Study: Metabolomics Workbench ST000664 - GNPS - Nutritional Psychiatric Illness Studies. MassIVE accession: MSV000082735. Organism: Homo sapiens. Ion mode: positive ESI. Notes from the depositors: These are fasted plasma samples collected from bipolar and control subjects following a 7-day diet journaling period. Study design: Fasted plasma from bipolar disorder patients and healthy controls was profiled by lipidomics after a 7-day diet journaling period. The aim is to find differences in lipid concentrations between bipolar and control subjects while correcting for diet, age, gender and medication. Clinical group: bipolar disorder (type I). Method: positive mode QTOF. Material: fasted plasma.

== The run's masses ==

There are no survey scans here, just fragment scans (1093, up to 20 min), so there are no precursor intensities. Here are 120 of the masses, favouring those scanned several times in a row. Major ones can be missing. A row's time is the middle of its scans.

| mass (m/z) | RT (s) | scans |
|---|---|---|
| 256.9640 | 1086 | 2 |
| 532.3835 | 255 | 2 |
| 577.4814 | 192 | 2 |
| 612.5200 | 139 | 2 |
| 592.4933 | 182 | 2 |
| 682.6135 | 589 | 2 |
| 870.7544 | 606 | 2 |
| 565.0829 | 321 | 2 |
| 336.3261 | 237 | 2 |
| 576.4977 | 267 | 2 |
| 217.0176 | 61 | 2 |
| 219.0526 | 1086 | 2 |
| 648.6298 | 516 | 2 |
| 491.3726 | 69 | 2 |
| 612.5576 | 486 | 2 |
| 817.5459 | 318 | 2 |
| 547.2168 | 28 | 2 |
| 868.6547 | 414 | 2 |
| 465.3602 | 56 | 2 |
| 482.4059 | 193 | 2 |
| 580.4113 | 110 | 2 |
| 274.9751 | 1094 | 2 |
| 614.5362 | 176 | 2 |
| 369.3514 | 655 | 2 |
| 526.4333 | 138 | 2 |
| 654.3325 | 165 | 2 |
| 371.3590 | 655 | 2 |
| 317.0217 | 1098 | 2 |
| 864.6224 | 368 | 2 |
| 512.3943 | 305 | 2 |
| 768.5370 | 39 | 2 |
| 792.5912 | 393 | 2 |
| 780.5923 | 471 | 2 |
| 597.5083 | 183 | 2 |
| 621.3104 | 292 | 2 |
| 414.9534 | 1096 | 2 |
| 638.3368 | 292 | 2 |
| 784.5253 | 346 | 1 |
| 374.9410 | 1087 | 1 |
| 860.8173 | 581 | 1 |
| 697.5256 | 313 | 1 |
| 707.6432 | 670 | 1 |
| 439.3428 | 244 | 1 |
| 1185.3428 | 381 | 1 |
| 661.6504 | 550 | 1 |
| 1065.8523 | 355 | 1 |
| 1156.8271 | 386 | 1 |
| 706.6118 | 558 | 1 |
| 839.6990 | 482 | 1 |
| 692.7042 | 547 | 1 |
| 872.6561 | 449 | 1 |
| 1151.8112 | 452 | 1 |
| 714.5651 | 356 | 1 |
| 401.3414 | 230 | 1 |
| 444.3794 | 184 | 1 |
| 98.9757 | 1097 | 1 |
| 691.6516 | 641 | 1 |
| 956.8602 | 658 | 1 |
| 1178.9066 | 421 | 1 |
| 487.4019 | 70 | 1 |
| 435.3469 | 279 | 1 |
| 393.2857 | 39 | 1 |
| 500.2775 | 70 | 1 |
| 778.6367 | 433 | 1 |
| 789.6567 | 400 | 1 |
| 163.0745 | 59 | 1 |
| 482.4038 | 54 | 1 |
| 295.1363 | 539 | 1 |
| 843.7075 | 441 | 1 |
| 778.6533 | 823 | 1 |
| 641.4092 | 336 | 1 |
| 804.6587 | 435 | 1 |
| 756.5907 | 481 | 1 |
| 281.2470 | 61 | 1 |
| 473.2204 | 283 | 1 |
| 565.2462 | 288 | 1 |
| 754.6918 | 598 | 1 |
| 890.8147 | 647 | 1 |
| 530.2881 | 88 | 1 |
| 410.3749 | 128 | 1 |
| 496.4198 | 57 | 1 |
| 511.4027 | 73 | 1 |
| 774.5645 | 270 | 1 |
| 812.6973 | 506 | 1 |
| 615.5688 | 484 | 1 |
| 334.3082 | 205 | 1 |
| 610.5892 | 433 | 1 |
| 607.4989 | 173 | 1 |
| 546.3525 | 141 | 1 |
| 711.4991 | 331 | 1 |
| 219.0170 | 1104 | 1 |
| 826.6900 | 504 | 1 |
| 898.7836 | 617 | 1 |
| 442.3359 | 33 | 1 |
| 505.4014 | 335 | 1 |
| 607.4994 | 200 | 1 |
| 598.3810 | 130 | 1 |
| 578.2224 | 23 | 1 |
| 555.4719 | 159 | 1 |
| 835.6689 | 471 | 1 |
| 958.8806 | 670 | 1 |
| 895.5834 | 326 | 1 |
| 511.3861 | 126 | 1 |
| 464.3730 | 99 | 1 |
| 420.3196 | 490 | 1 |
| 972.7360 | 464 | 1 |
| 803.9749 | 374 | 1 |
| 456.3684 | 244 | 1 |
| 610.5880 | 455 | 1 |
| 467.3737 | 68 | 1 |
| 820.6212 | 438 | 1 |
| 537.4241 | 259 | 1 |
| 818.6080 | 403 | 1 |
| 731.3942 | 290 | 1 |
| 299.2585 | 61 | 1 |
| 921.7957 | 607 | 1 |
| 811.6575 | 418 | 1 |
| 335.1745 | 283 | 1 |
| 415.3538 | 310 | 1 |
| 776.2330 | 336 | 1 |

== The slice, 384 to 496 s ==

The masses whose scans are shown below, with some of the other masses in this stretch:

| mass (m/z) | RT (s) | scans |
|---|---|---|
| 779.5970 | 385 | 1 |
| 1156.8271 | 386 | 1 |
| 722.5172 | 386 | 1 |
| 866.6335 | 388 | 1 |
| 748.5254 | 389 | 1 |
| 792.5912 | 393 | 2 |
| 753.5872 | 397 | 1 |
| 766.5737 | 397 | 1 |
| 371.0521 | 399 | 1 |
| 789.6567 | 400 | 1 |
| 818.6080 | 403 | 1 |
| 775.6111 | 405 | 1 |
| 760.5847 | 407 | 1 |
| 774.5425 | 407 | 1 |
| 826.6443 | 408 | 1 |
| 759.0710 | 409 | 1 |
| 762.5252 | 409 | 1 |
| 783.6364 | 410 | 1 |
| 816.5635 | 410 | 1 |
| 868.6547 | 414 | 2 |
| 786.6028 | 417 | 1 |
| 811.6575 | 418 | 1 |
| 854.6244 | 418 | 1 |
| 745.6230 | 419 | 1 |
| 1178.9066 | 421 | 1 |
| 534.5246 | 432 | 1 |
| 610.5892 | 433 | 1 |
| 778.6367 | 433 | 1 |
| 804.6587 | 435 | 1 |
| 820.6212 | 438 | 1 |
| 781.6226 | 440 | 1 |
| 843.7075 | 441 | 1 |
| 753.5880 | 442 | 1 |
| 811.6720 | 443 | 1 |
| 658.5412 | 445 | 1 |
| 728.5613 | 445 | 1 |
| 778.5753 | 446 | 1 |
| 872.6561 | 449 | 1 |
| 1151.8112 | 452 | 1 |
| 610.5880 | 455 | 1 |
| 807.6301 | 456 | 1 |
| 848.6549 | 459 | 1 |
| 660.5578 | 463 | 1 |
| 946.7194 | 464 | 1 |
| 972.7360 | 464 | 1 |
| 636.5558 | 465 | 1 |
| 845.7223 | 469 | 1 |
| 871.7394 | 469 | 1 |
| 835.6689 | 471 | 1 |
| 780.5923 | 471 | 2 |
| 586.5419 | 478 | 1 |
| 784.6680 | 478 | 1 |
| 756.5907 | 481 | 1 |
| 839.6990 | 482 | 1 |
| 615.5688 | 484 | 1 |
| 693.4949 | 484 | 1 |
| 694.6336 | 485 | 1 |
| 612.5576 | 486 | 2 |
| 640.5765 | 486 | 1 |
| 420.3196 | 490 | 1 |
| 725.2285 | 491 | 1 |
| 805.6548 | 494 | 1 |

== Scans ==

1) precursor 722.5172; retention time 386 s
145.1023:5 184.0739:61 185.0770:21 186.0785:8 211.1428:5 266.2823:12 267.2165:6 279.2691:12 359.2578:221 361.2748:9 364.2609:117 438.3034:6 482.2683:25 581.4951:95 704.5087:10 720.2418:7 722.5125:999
The ion is C41H73NO7P+. Confidence 1.00.
Assigned peaks:
  184.0739 C5H15NO4P+
  279.2691 C19H35O+
  359.2578 C23H35O3+
  361.2748 C23H37O3+
  364.2609 C18H39NO4P+
  482.2683 C25H41NO6P+
  581.4951 C39H65O3+
  722.5125 precursor

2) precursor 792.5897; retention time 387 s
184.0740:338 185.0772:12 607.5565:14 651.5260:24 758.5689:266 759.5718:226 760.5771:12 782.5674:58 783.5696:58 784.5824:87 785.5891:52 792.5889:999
ether phosphatidylcholine; PC O-38:6; C46H82NO7P; [M+H]+. Only the total of carbons and double bonds is known.
Assigned peaks:
  184.0740 C5H15NO4P+
  792.5889 precursor

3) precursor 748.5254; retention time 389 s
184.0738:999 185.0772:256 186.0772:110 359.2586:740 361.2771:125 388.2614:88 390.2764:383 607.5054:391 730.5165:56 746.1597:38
The ion is C43H75NO7P+. Confidence 1.00. Class: Glycerophospholipids.
Assigned peaks:
  184.0738 C5H15NO4P+
  359.2586 C23H35O3+
  361.2771 C26H35N+•
  390.2764 C20H41NO4P+
  730.5165 C43H73NO6P+ loss of H2O

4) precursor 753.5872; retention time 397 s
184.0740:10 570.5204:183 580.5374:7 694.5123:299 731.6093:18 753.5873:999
[M+Na]+ of SM 36:1;O2, C41H83N2O6P. Confidence 0.95.
Assigned peaks:
  694.5123 C38H74NNaO6P+ loss of C3H9N
  753.5873 precursor

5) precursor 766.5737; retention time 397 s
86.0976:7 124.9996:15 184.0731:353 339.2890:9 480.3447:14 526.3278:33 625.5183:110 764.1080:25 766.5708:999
Lipid: PC O-36:5 (C44H80NO7P, [M+H]+).
Assigned peaks:
  124.9996 C2H6O4P+
  184.0731 C5H15NO4P+
  526.3278 C28H49NO6P+
  766.5708 precursor

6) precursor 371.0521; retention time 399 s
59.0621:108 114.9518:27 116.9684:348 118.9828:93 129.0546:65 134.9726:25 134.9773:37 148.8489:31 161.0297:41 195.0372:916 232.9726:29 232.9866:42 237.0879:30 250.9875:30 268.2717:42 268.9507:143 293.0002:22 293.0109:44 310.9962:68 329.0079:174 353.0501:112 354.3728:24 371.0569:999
Likely metal adduct ion. A better scan would help confirm this. Confidence 0.71.

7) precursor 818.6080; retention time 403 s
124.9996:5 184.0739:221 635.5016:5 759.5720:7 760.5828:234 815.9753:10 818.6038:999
ether phosphatidylcholine; PC O-40:7; C48H84NO7P; [M+H]+.
Assigned peaks:
  184.0739 C5H15NO4P+
  760.5828 C46H81O6P+•
  818.6038 precursor

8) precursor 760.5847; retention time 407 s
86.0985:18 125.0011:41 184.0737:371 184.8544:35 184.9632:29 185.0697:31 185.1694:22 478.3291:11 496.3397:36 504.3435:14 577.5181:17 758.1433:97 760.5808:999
Level 3: PC 34:1 | C42H82NO8P | [M+H]+.
Assigned peaks:
  125.0011 C2H6O4P+
  184.0737 C5H15NO4P+
  496.3397 C24H51NO7P+
  577.5181 C37H69O4+
  760.5808 precursor

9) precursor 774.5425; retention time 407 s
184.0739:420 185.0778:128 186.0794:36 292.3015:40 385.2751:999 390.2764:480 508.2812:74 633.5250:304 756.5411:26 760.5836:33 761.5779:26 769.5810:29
The ion is C45H77NO7P+. Confidence 1.00. Class: Glycerophospholipids.
Assigned peaks:
  184.0739 C5H15NO4P+
  292.3015 C20H38N+
  385.2751 C25H37O3+
  390.2764 C20H41NO4P+
  508.2812 C27H43NO6P+
  633.5250 C43H69O3+

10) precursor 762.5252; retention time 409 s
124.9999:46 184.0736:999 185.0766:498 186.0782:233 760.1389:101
A weak lead: SM 38:8;O3, C43H73N2O7P, [M+H]+. The selected precursor is its M+1 isotope peak. Confidence 0.65.

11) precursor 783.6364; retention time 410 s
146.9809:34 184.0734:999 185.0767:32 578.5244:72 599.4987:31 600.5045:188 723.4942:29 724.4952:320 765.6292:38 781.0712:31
C45H88N2O6P+; most likely C45H87N2O6P as [M+H]+. No structure assigned. Confidence 0.98. Class: Sphingolipids.
Assigned peaks:
  184.0734 C5H15NO4P+
  578.5244 C33H73NO4P+

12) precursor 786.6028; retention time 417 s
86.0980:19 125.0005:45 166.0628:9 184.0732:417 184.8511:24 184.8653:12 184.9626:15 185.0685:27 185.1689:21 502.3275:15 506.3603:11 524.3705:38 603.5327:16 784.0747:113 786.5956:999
Lipid: PC 36:2 (C44H84NO8P, [M+H]+). Sum composition; the individual chains are not resolved.
Assigned peaks:
  125.0005 C2H6O4P+
  184.0732 C5H15NO4P+
  524.3705 C26H55NO7P+
  786.5956 precursor

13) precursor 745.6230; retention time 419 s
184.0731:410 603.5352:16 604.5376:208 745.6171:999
[M+H]+ of SM 37:1;O2, C42H85N2O6P (rule-based lipid annotation). Only the total of carbons and double bonds is known.
Assigned peaks:
  184.0731 C5H15NO4P+
  745.6171 precursor

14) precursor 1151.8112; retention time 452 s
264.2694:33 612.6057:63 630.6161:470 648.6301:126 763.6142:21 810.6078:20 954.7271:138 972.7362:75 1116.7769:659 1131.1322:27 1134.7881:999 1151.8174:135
C60H115N2O18+; most likely C60H111NO18 as [M+NH4]+. No structure assigned. Confidence 0.93. Class: Sphingolipids.
Assigned peaks:
  648.6301 C42H82NO3+
  954.7271 C54H100NO12+
  972.7362 C54H102NO13+
  1116.7769 C60H110NO17+ loss of H2O + NH3
  1134.7881 C60H112NO18+ loss of NH3
  1151.8174 precursor
Chance of each structure for C60H111NO18 [M+NH4]+:
  0.11 CCCCCCCCC=CCCCCCCCCCCCCCC(=O)NC(COC1OC(CO)C(OC2OC(CO)C(OC3OC(CO)C(O)C(O)C3O)C(O)C2O)C(O)C1O)C(O)C=CCCCCCCCCCCCCC
  0.05 iGb3Cer d18:1/24:1, CCCCCCCCC=CCCCCCCCCCCCCCC(=O)NC(COC1OC(CO)C(OC2OC(CO)C(O)C(OC3OC(CO)C(O)C(O)C3O)C2O)C(O)C1O)C(O)C=CCCCCCCCCCCCCC
  0.05 CCCCCCCCCC=CC(O)C(COC1OC(CO)C(OC2OC(CO)C(OC3OC(CO)C(O)C(O)C3O)C(O)C2O)C(O)C1O)NC(=O)CCCCCCCCCCCCCCCC=CCCCCCCCCCC
  0.05 CCCCCCCC=CC(O)C(COC1OC(CO)C(OC2OC(CO)C(OC3OC(CO)C(O)C(O)C3O)C(O)C2O)C(O)C1O)NC(=O)CCCCCCCCCCCCCCCCCC=CCCCCCCCCCC
  0.04 CCCCCC=CC(O)C(COC1OC(CO)C(OC2OC(CO)C(OC3OC(CO)C(O)C(O)C3O)C(O)C2O)C(O)C1O)NC(=O)CCCCCCCCCCCCCCCCCCCC=CCCCCCCCCCC
  0.70 not listed

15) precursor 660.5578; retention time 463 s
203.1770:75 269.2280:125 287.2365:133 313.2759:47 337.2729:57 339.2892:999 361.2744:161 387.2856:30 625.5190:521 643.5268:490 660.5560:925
DG 18:1_20:4, C41H70O5, [M+NH4]+; diacylglycerol by its class-specific fragments.
Assigned peaks:
  269.2280 C20H29+
  287.2365 C20H31O+
  313.2759 C19H37O3+
  337.2729 C21H37O3+
  339.2892 C21H39O3+
  361.2744 C23H37O3+
  625.5190 C41H69O4+ loss of H2O + NH3
  643.5268 C41H71O5+ loss of NH3
  660.5560 precursor

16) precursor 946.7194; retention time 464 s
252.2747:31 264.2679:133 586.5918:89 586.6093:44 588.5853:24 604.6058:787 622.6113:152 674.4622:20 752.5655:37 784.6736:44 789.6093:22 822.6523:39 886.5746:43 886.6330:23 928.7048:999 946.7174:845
C52H100NO13+; most likely C52H99NO13 as [M+H]+. No structure assigned. Confidence 0.99.
Assigned peaks:
  264.2679 C18H34N+
  586.5918 C40H76NO+
  604.6058 C40H78NO2+
  622.6113 C40H80NO3+
  928.7048 C52H98NO12+ loss of H2O
  946.7174 precursor

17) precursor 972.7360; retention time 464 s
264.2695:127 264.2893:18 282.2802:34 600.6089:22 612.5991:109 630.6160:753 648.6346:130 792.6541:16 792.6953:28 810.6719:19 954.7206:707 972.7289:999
Hex2Cer 18:1;O2/24:1, C54H101NO13, [M+H]+ (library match).
Assigned peaks:
  264.2695 C18H34N+
  282.2802 C18H36NO+
  630.6160 C42H80NO2+
  810.6719 C44H92NO11+
  954.7206 C54H100NO12+ loss of H2O
  972.7289 precursor

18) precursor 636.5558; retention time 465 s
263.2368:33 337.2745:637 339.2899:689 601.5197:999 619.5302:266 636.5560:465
Fragments are those of a diacylglycerol. Mass fits DG 18:1_18:2, C39H70O5, as [M+NH4]+.
Assigned peaks:
  337.2745 C21H37O3+
  339.2899 C21H39O3+
  601.5197 C39H69O4+ loss of H2O + NH3
  619.5302 C39H71O5+ loss of NH3
  636.5560 precursor

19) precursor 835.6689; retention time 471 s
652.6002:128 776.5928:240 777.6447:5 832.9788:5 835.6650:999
[M+Na]+ of SM 42:2;O2, C47H93N2O6P. Confidence 0.95.
Assigned peaks:
  776.5928 C44H84NNaO6P+ loss of C3H9N
  835.6650 precursor

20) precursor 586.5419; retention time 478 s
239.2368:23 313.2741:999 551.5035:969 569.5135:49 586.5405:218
The fragments point to diacylglycerol: DG 16:0_16:0, C35H68O5, [M+NH4]+.
Assigned peaks:
  313.2741 C19H37O3+
  551.5035 C35H67O4+ loss of H2O + NH3
  569.5135 C35H69O5+ loss of NH3
  586.5405 precursor

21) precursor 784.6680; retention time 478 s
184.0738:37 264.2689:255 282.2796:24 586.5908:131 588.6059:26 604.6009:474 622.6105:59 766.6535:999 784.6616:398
C46H90NO8+; most likely C46H89NO8 as [M+H]+. No structure assigned. Confidence 1.00.
Assigned peaks:
  264.2689 C18H34N+
  586.5908 C40H76NO+
  604.6009 C40H78NO2+
  622.6105 C40H80NO3+
  766.6535 C46H88NO7+ loss of H2O
  784.6616 precursor

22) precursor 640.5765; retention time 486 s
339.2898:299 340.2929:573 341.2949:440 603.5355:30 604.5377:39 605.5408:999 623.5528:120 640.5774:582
The ion is C39H76NO5+. Confidence 0.92. Class: Glycerolipids. The selected precursor is its M+2 isotope peak.

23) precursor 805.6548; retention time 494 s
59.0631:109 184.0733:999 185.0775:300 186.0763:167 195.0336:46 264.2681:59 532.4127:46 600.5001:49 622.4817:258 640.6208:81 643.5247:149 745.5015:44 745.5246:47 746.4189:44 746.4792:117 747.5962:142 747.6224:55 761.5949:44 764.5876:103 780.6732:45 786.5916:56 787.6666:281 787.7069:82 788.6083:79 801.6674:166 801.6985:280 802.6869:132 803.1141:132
Tentative composition C46H91N2NaO5P+. This ion alone may not settle the call.

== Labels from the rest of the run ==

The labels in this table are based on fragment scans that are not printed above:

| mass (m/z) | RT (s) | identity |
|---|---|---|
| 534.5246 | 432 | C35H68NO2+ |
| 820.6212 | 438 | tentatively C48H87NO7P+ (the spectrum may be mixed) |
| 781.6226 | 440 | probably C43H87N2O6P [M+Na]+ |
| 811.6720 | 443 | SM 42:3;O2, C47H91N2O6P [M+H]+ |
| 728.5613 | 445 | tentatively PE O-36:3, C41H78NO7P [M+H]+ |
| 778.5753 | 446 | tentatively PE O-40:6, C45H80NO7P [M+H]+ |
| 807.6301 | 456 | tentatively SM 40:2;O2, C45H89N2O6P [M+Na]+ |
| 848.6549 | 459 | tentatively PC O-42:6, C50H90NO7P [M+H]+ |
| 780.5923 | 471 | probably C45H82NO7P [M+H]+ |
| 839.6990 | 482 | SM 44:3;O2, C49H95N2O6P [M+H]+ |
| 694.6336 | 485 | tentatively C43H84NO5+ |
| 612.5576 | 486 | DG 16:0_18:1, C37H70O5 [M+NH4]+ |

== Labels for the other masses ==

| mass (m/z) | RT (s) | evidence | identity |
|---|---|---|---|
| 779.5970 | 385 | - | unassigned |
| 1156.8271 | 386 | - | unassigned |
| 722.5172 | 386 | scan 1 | C41H73NO7P+ |
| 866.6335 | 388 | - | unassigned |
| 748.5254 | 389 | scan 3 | C43H75NO7P+ |
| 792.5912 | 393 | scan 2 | PC O-38:6, C46H82NO7P [M+H]+ |
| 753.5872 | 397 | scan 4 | SM 36:1;O2, C41H83N2O6P [M+Na]+ |
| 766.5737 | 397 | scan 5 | PC O-36:5, C44H80NO7P [M+H]+ |
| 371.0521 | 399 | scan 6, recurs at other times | probably a metal adduct ion (perhaps background, or a peak's tail) |
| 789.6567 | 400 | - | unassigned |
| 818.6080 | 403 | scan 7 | PC O-40:7, C48H84NO7P [M+H]+ |
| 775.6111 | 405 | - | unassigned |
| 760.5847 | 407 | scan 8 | PC 34:1, C42H82NO8P [M+H]+ |
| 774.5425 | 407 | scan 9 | C45H77NO7P+ |
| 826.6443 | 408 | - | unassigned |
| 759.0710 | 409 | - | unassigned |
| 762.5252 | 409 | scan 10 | perhaps an isotope peak of C43H74N2O7P+ |
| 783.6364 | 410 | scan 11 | probably C45H87N2O6P [M+H]+ |
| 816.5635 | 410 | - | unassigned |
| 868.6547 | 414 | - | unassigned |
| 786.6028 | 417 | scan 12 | PC 36:2, C44H84NO8P [M+H]+ |
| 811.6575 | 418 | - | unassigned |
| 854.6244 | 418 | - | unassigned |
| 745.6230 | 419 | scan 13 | SM 37:1;O2, C42H85N2O6P [M+H]+ |
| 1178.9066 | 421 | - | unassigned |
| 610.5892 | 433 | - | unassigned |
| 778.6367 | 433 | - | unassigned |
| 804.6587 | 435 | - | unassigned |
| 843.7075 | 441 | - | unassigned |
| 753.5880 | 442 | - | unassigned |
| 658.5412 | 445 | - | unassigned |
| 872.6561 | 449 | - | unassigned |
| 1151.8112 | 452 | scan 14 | probably C60H111NO18 [M+NH4]+ |
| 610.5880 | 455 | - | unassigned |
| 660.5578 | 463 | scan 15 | DG 18:1_20:4, C41H70O5 [M+NH4]+ |
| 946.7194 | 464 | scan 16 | probably C52H99NO13 [M+H]+ |
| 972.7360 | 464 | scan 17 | putatively Hex2Cer 18:1;O2/24:1, C54H101NO13 [M+H]+ |
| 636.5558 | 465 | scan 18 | DG 18:1_18:2, C39H70O5 [M+NH4]+ |
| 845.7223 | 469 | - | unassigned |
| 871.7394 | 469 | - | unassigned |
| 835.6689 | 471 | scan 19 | SM 42:2;O2, C47H93N2O6P [M+Na]+ |
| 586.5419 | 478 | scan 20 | DG 16:0_16:0, C35H68O5 [M+NH4]+ |
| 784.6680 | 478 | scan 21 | probably C46H89NO8 [M+H]+ |
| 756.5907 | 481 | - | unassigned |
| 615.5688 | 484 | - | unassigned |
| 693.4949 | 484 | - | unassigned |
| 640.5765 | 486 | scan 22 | perhaps an isotope peak of C39H76NO5+ |
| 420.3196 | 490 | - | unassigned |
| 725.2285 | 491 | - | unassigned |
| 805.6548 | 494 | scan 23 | tentatively C46H91N2NaO5P+ |